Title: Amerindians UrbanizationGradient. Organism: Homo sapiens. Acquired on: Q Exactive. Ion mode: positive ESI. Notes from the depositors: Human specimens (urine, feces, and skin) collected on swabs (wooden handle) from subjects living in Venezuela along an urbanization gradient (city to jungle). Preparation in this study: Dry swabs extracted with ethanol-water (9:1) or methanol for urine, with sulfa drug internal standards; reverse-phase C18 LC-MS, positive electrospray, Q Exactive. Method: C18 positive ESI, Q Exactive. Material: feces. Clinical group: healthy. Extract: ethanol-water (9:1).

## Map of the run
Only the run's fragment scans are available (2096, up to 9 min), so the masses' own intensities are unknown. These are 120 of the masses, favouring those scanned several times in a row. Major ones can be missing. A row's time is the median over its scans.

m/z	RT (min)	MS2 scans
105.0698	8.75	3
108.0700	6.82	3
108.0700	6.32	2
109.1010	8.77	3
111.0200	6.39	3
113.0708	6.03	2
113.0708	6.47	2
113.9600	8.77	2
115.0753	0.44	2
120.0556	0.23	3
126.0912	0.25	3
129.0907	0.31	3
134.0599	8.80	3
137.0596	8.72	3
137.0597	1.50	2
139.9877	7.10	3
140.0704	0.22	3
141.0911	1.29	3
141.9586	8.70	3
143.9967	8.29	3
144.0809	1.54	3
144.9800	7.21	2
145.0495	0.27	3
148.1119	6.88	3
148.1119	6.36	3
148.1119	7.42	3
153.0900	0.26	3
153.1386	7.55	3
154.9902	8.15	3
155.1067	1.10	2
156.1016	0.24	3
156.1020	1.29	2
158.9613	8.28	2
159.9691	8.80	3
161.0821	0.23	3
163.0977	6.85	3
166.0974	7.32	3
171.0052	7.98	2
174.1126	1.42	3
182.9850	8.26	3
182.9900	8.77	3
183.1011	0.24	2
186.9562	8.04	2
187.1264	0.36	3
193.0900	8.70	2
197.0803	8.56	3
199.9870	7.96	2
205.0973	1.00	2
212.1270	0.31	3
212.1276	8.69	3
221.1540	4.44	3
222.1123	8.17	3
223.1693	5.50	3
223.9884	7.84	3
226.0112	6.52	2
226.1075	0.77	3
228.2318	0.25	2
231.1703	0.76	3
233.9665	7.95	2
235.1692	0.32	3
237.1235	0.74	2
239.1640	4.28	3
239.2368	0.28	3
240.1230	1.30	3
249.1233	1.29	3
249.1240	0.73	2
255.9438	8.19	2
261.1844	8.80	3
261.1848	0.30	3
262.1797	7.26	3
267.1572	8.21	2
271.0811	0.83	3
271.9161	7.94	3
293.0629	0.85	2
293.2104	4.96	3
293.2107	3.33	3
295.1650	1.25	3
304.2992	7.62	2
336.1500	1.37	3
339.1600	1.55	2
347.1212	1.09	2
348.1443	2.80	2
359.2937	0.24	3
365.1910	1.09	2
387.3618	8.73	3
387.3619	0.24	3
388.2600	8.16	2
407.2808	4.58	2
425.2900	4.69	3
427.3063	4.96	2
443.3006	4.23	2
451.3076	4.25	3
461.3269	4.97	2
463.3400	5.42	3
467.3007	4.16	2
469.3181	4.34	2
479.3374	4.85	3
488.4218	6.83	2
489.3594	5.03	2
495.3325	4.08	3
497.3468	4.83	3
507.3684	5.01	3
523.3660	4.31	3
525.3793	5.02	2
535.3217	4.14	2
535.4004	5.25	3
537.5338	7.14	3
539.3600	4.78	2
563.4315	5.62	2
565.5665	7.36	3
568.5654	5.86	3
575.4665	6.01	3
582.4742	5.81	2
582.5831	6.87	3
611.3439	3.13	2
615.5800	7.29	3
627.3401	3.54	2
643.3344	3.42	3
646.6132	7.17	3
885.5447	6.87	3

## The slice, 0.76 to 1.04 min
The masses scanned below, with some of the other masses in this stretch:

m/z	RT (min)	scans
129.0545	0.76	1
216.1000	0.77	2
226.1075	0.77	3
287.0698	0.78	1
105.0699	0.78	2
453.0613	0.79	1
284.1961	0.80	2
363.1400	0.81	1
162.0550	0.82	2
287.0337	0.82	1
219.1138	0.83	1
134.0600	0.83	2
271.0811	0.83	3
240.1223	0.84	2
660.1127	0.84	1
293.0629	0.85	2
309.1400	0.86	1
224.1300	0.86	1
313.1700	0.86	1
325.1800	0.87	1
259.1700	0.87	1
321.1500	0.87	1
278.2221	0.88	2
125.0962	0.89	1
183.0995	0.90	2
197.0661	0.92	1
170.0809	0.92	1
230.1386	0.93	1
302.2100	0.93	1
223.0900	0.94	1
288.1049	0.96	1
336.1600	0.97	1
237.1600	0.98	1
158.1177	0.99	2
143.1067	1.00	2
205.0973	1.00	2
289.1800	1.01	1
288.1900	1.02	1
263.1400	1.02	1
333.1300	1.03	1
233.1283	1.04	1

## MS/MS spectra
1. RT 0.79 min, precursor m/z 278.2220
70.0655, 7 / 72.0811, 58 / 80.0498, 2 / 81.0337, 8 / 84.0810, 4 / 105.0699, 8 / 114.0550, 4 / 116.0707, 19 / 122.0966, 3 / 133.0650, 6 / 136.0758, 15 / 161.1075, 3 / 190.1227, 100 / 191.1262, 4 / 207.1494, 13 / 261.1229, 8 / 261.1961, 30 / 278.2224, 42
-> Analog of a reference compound (NCCCCNCCCNC(=O)C=Cc1ccccc1); mass difference +2.0157, +H2. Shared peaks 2, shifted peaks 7. Likely C16H27N3O, observed as [M+H]+. The scaffold is a hypothesis.
Assigned peaks:
72.0811 C4H10N+
105.0699 C8H9+
133.0650 C9H9O+
190.1227 C12H16NO+ (loss of C4H12N2)
207.1494 C12H19N2O+ (loss of C4H9N)
261.1961 C16H25N2O+ (loss of NH3)
278.2224 C16H28N3O+ (precursor)

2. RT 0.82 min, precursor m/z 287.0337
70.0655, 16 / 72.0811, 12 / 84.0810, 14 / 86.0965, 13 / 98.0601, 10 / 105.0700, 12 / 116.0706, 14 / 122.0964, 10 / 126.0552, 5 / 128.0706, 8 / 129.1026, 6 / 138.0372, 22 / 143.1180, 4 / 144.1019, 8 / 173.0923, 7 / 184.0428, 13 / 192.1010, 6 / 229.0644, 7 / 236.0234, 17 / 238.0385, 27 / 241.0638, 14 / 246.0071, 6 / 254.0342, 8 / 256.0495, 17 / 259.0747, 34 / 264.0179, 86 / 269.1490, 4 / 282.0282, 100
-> Fragments with one fitting formula: 105.0700 C8H9+, 86.0965 C5H12N+, 84.0810 C5H10N+, 72.0811 C4H10N+, 70.0655 C4H8N+. Possible markers: 70.0655 (proline immonium).

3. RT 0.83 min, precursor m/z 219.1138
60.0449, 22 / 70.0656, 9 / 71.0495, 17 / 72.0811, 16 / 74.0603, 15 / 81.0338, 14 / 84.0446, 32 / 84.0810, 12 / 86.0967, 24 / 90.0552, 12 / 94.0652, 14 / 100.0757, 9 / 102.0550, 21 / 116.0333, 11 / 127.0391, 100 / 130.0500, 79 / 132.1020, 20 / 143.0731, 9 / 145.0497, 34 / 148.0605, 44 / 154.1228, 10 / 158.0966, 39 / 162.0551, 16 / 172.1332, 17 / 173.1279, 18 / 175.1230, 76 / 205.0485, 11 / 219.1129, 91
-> Ion C12H15N2O2+, likely [M+H]+ of C12H14N2O2; structure open.

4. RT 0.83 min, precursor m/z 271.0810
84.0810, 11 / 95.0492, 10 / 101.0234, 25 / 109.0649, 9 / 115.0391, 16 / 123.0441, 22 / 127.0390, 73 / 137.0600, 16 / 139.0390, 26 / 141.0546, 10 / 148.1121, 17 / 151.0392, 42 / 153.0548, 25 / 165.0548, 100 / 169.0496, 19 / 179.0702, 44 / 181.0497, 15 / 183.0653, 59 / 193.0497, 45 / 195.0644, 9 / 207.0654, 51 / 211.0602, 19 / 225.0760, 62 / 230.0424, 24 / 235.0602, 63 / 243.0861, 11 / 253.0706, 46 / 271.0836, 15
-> Precursor loses H2O to 253.0706, 2 H2O to 235.0602, CH2O2 to 225.0760, CH2O2 + H2O to 207.0654. Fragments with one fitting formula: 115.0391 C5H7O3+, 101.0234 C4H5O3+, 84.0810 C5H10N+.

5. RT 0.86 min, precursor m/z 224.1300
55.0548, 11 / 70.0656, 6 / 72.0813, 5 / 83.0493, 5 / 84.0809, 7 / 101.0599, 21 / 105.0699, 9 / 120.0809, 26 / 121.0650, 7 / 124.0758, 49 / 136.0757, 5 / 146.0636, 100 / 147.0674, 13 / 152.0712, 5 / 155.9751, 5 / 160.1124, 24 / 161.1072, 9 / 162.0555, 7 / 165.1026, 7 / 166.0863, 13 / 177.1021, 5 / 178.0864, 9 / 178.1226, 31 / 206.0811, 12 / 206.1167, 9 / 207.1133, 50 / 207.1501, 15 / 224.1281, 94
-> Fragments with one fitting formula: 161.1072 C10H13N2+, 160.1124 C11H14N+, 120.0809 C8H10N+, 105.0699 C8H9+, 84.0809 C5H10N+, 70.0656 C4H8N+, 55.0548 C4H7+. Possible markers: 120.0809 (phenylalanine immonium).

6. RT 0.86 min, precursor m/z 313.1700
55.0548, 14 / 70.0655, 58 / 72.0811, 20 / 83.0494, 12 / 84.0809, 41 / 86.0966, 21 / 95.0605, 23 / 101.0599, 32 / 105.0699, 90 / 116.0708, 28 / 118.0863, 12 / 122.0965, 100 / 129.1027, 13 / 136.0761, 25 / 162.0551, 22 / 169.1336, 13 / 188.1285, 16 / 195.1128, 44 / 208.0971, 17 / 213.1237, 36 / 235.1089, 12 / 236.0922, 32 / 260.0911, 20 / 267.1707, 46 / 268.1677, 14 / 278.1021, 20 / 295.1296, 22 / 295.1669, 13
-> Fragments with one fitting formula: 122.0965 C8H12N+, 118.0863 C5H12NO2+, 116.0708 C5H10NO2+, 105.0699 C8H9+, 95.0605 C5H7N2+, 86.0966 C5H12N+, 84.0809 C5H10N+, 72.0811 C4H10N+, 70.0655 C4H8N+, 55.0548 C4H7+. Possible markers: 86.0966 (leucine or isoleucine immonium), 84.0809 (lysine or pipecolate immonium), 70.0655 (proline immonium).

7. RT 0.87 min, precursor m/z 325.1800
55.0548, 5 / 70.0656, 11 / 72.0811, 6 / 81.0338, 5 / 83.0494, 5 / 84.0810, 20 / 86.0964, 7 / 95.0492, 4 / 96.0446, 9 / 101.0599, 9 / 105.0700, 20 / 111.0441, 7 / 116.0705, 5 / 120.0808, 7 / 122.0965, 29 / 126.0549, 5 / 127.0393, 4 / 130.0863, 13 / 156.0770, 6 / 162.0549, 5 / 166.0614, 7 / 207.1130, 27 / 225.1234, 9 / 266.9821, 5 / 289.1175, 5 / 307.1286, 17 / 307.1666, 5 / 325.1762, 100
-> Candidate ion formulas, none certain: C13H29N2O5S+, score 0.35. Fragments with one fitting formula: 122.0965 C8H12N+, 120.0808 C8H10N+, 116.0705 C5H10NO2+, 105.0700 C8H9+, 86.0964 C5H12N+, 84.0810 C5H10N+, 72.0811 C4H10N+, 70.0656 C4H8N+, 55.0548 C4H7+. Possible markers: 120.0808 (phenylalanine immonium), 86.0964 (leucine or isoleucine immonium), 84.0810 (lysine or pipecolate immonium).

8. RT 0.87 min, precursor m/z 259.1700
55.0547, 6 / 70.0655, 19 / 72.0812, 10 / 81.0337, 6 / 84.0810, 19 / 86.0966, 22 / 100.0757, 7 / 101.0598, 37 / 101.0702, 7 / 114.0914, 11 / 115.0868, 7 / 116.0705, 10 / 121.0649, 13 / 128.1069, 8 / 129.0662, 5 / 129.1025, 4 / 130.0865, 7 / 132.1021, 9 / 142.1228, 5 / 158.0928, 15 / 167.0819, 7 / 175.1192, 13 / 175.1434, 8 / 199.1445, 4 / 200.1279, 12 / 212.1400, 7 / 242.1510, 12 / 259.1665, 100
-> Fragments with one fitting formula: 86.0966 C5H12N+, 84.0810 C5H10N+, 72.0812 C4H10N+, 70.0655 C4H8N+, 55.0547 C4H7+. Possible markers: 86.0966 (leucine or isoleucine immonium), 84.0810 (lysine or pipecolate immonium), 70.0655 (proline immonium).

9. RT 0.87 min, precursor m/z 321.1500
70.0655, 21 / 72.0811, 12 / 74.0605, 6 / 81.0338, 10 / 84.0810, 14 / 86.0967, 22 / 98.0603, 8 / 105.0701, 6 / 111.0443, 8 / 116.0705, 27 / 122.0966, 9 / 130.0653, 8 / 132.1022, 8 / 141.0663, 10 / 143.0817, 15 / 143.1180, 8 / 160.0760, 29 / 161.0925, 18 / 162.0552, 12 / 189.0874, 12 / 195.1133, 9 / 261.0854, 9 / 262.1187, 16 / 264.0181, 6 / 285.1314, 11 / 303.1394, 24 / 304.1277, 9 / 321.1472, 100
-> Precursor loses H2O to 303.1394. Fragments with one fitting formula: 130.0653 C9H8N+, 122.0966 C8H12N+, 116.0705 C5H10NO2+, 105.0701 C8H9+, 86.0967 C5H12N+, 84.0810 C5H10N+, 74.0605 C3H8NO+, 72.0811 C4H10N+, 70.0655 C4H8N+. Possible markers: 130.0653 (indole methylene), 86.0967 (leucine or isoleucine immonium), 84.0810 (lysine or pipecolate immonium).

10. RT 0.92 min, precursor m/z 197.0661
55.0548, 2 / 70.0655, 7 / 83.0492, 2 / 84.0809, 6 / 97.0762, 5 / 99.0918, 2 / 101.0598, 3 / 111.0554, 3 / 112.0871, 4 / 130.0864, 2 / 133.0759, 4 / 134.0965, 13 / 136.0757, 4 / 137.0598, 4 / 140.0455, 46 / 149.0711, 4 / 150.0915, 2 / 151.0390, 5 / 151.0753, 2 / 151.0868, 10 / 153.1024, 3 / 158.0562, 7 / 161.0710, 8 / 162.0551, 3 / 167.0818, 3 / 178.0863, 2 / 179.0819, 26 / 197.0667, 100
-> Ion C7H9N4O3+, likely [M+H]+ of C7H8N4O3; structure open.

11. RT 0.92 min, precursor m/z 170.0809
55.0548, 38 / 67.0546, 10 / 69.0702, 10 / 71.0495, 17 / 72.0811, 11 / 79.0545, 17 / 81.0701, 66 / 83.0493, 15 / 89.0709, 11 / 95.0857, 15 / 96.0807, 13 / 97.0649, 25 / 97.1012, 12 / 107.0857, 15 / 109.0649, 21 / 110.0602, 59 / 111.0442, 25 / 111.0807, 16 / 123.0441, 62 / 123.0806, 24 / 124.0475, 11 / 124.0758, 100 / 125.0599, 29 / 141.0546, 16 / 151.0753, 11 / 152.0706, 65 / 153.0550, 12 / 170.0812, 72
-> Ion C8H12NO3+, likely [M+H]+ of C8H11NO3; structure open.
Assigned peaks:
55.0548 C4H7+
67.0546 C5H7+
69.0702 C5H9+
71.0495 C4H7O+ (loss of C4H5NO2)
72.0811 C4H10N+ (loss of C4H2O3)
79.0545 C6H7+ (loss of C2H5NO3)
81.0701 C6H9+ (loss of C2H3NO3)
83.0493 C5H7O+ (loss of C3H5NO2)
95.0857 C7H11+ (loss of CHNO3)
96.0807 C6H10N+ (loss of C2H2O3)
97.0649 C6H9O+ (loss of C2H3NO2)
109.0649 C7H9O+ (loss of CH3NO2)
110.0602 C6H8NO+ (loss of C2H4O2)
111.0442 C6H7O2+ (loss of C2H5NO)
111.0807 C7H11O+ (loss of CHNO2)
123.0441 C7H7O2+ (loss of CH5NO)
124.0758 C7H10NO+ (loss of CH2O2)
125.0599 C7H9O2+ (loss of CH3NO)
141.0546 C7H9O3+ (loss of CH3N)
152.0706 C8H10NO2+ (loss of H2O)
153.0550 C8H9O3+ (loss of NH3)
170.0812 C8H12NO3+ (precursor)

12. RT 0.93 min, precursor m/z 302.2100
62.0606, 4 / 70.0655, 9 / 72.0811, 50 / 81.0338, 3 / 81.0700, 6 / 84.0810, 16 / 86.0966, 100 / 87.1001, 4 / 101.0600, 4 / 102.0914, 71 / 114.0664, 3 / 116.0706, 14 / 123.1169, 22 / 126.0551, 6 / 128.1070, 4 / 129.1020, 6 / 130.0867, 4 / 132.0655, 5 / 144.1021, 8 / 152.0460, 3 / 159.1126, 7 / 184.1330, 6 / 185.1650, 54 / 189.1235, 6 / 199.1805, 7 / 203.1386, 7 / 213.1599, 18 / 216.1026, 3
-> Best ion formula, uncertain: C14H28N3O4+.
Assigned peaks:
70.0655 C4H8N+
72.0811 C4H10N+
81.0700 C6H9+
84.0810 C5H10N+
86.0966 C5H12N+
101.0600 C5H9O2+
102.0914 C5H12NO+
116.0706 C5H10NO2+
123.1169 C9H15+
126.0551 C6H8NO2+
129.1020 C6H13N2O+
132.0655 C5H10NO3+
144.1021 C7H14NO2+
159.1126 C7H15N2O2+
184.1330 C10H18NO2+
185.1650 C10H21N2O+
189.1235 C8H17N2O3+
199.1805 C11H23N2O+
203.1386 C9H19N2O3+ (loss of C5H9NO)
213.1599 C11H21N2O2+ (loss of C3H7NO2)
Candidates for C14H27N3O4 [M+H]+, with the chance of each:
Leu-Val-Ala, CC(C)CC(N)C(=O)NC(C(=O)NC(C)C(=O)O)C(C)C, p=9%
Leu-Ala-Val, CC(C)CC(N)C(=O)NC(C)C(=O)NC(C(=O)O)C(C)C, p=8%
Ile-Val-Ala, CCC(C)C(N)C(=O)NC(C(=O)NC(C)C(=O)O)C(C)C, p=6%
Val-Leu-Ala, CC(C)CC(NC(=O)C(N)C(C)C)C(=O)NC(C)C(=O)O, p=6%
Val-Ile-Ala, CCC(C)C(NC(=O)C(N)C(C)C)C(=O)NC(C)C(=O)O, p=6%
something else, p=65%

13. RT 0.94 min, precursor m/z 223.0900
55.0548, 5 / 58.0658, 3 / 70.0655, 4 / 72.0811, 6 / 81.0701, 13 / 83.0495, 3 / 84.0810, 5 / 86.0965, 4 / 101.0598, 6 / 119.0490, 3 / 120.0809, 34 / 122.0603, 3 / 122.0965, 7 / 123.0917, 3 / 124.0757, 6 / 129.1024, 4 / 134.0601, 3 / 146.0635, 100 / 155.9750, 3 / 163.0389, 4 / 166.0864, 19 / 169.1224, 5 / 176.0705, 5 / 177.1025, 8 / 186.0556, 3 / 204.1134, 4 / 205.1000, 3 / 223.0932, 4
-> Candidate ion formulas, none certain: C11H15N2OS+, score 0.42. Fragments with one fitting formula: 122.0965 C8H12N+, 120.0809 C8H10N+, 84.0810 C5H10N+, 81.0701 C6H9+, 72.0811 C4H10N+, 55.0548 C4H7+. Possible markers: 120.0809 (phenylalanine immonium).

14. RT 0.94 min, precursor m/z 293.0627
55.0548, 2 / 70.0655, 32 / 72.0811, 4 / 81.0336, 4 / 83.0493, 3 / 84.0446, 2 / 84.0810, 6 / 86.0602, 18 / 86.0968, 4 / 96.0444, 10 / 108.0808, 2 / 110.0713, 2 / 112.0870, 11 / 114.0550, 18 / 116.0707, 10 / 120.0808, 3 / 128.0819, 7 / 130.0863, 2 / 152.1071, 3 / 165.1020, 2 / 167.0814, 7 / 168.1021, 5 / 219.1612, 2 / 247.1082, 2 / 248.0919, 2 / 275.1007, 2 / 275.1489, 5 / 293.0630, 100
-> Fragments with one fitting formula: 116.0707 C5H10NO2+, 114.0550 C5H8NO2+, 86.0968 C5H12N+, 86.0602 C4H8NO+, 84.0810 C5H10N+, 84.0446 C4H6NO+, 72.0811 C4H10N+, 70.0655 C4H8N+, 55.0548 C4H7+. Possible markers: 84.0810 (lysine or pipecolate immonium), 70.0655 (proline immonium).

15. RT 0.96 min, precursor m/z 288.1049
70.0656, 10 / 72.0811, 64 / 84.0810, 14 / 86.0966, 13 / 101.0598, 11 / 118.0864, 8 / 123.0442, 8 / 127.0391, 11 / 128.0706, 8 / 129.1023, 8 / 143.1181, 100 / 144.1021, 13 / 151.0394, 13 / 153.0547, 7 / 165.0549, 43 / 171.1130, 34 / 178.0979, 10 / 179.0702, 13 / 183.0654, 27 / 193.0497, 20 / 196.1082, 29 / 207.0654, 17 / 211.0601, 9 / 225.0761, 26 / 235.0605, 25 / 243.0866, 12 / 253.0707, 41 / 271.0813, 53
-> The ion is C12H18NO7+.
Assigned peaks:
101.0598 C5H9O2+
123.0442 C7H7O2+
127.0391 C6H7O3+
151.0394 C8H7O3+
153.0547 C8H9O3+
165.0549 C9H9O3+
178.0979 C11H14O2+•
179.0702 C10H11O3+
183.0654 C9H11O4+
193.0497 C10H9O4+
196.1082 C11H16O3+•
207.0654 C11H11O4+
211.0601 C10H11O5+ (loss of C2H7NO2)
225.0761 C11H13O5+ (loss of CH5NO2)
235.0605 C12H11O5+ (loss of 2 H2O + NH3)
243.0866 C11H15O6+ (loss of CH3NO)
253.0707 C12H13O6+ (loss of H2O + NH3)
271.0813 C12H15O7+ (loss of NH3)

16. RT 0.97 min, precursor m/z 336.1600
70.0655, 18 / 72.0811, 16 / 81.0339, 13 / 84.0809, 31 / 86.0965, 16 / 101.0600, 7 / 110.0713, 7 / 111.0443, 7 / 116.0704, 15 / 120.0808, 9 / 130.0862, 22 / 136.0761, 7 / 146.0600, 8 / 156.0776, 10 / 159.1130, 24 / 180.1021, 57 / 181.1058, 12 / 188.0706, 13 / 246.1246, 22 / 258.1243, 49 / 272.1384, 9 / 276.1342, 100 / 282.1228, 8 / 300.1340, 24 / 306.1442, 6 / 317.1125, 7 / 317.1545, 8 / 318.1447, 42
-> Likely metal adduct ion.

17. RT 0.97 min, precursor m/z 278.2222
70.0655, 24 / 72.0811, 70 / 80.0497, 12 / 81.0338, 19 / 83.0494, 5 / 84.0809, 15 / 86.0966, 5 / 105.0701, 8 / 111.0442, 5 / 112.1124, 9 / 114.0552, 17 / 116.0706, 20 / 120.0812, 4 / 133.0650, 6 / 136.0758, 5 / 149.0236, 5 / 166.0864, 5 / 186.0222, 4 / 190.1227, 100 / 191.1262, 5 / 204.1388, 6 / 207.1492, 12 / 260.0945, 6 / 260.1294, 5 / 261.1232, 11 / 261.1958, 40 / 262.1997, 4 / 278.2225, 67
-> Ion C16H28N3O+, likely [M+H]+ of C16H27N3O; structure open.
Assigned peaks:
70.0655 C4H8N+
72.0811 C4H10N+
80.0497 C5H6N+
81.0338 C5H5O+
83.0494 C5H7O+
84.0809 C5H10N+
86.0966 C5H12N+
105.0701 C8H9+
112.1124 C7H14N+
133.0650 C9H9O+
136.0758 C8H10NO+
190.1227 C12H16NO+ (loss of C4H12N2)
204.1388 C13H18NO+ (loss of C3H10N2)
207.1492 C12H19N2O+ (loss of C4H9N)
261.1958 C16H25N2O+ (loss of NH3)
278.2225 C16H28N3O+ (precursor)
Candidates for C16H27N3O [M+H]+, with the chance of each:
NCCCCNCCCNC(=O)CCc1ccccc1 (in silico), p=14%
CCc1ccc(C(=O)NCCCNCCCCN)cc1 (in silico), p=5%
NCCCNCCCCNC(=O)CCc1ccccc1 (in silico), p=3%
something else, p=78%

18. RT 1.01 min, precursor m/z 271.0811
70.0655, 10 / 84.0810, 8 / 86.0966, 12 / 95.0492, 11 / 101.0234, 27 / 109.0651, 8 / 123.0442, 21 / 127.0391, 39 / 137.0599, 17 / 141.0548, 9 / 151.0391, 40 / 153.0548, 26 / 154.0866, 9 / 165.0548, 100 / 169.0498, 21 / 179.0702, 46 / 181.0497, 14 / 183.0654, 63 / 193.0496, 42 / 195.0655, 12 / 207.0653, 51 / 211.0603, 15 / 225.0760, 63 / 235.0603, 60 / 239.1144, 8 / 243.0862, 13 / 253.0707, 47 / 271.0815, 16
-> Precursor loses H2O to 253.0707, 2 H2O to 235.0603, CH2O2 to 225.0760, CH2O2 + H2O to 207.0653. Fragments with one fitting formula: 101.0234 C4H5O3+, 84.0810 C5H10N+, 70.0655 C4H8N+.

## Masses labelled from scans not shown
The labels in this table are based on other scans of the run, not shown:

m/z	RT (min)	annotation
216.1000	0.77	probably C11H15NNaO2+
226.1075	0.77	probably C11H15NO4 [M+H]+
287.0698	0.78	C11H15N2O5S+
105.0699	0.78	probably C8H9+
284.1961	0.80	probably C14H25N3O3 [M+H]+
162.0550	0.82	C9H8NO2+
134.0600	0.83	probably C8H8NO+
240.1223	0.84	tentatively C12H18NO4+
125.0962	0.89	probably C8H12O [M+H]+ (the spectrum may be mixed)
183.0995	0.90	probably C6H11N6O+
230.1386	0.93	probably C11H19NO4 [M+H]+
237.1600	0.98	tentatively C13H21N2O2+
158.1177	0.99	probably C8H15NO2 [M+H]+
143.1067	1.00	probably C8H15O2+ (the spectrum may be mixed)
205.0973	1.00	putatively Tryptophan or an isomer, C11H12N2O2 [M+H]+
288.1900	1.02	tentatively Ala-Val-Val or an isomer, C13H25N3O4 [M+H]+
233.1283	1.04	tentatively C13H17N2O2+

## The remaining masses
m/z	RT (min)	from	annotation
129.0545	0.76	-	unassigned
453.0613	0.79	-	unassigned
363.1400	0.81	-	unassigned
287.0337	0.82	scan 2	unassigned
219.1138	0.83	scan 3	probably C12H14N2O2 [M+H]+
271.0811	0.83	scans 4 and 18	unassigned
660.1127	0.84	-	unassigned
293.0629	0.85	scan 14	unassigned
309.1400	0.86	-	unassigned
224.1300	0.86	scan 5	unassigned
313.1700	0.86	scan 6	unassigned
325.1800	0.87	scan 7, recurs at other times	unassigned (perhaps background, or a peak's tail)
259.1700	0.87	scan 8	unassigned
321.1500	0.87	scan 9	unassigned
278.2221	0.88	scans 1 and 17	probably C16H27N3O [M+H]+
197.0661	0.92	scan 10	probably C7H8N4O3 [M+H]+
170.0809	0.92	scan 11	probably C8H11NO3 [M+H]+
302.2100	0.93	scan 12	tentatively C14H28N3O4+
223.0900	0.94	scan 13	unassigned
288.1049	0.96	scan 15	C12H18NO7+
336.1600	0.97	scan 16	probably a metal adduct ion
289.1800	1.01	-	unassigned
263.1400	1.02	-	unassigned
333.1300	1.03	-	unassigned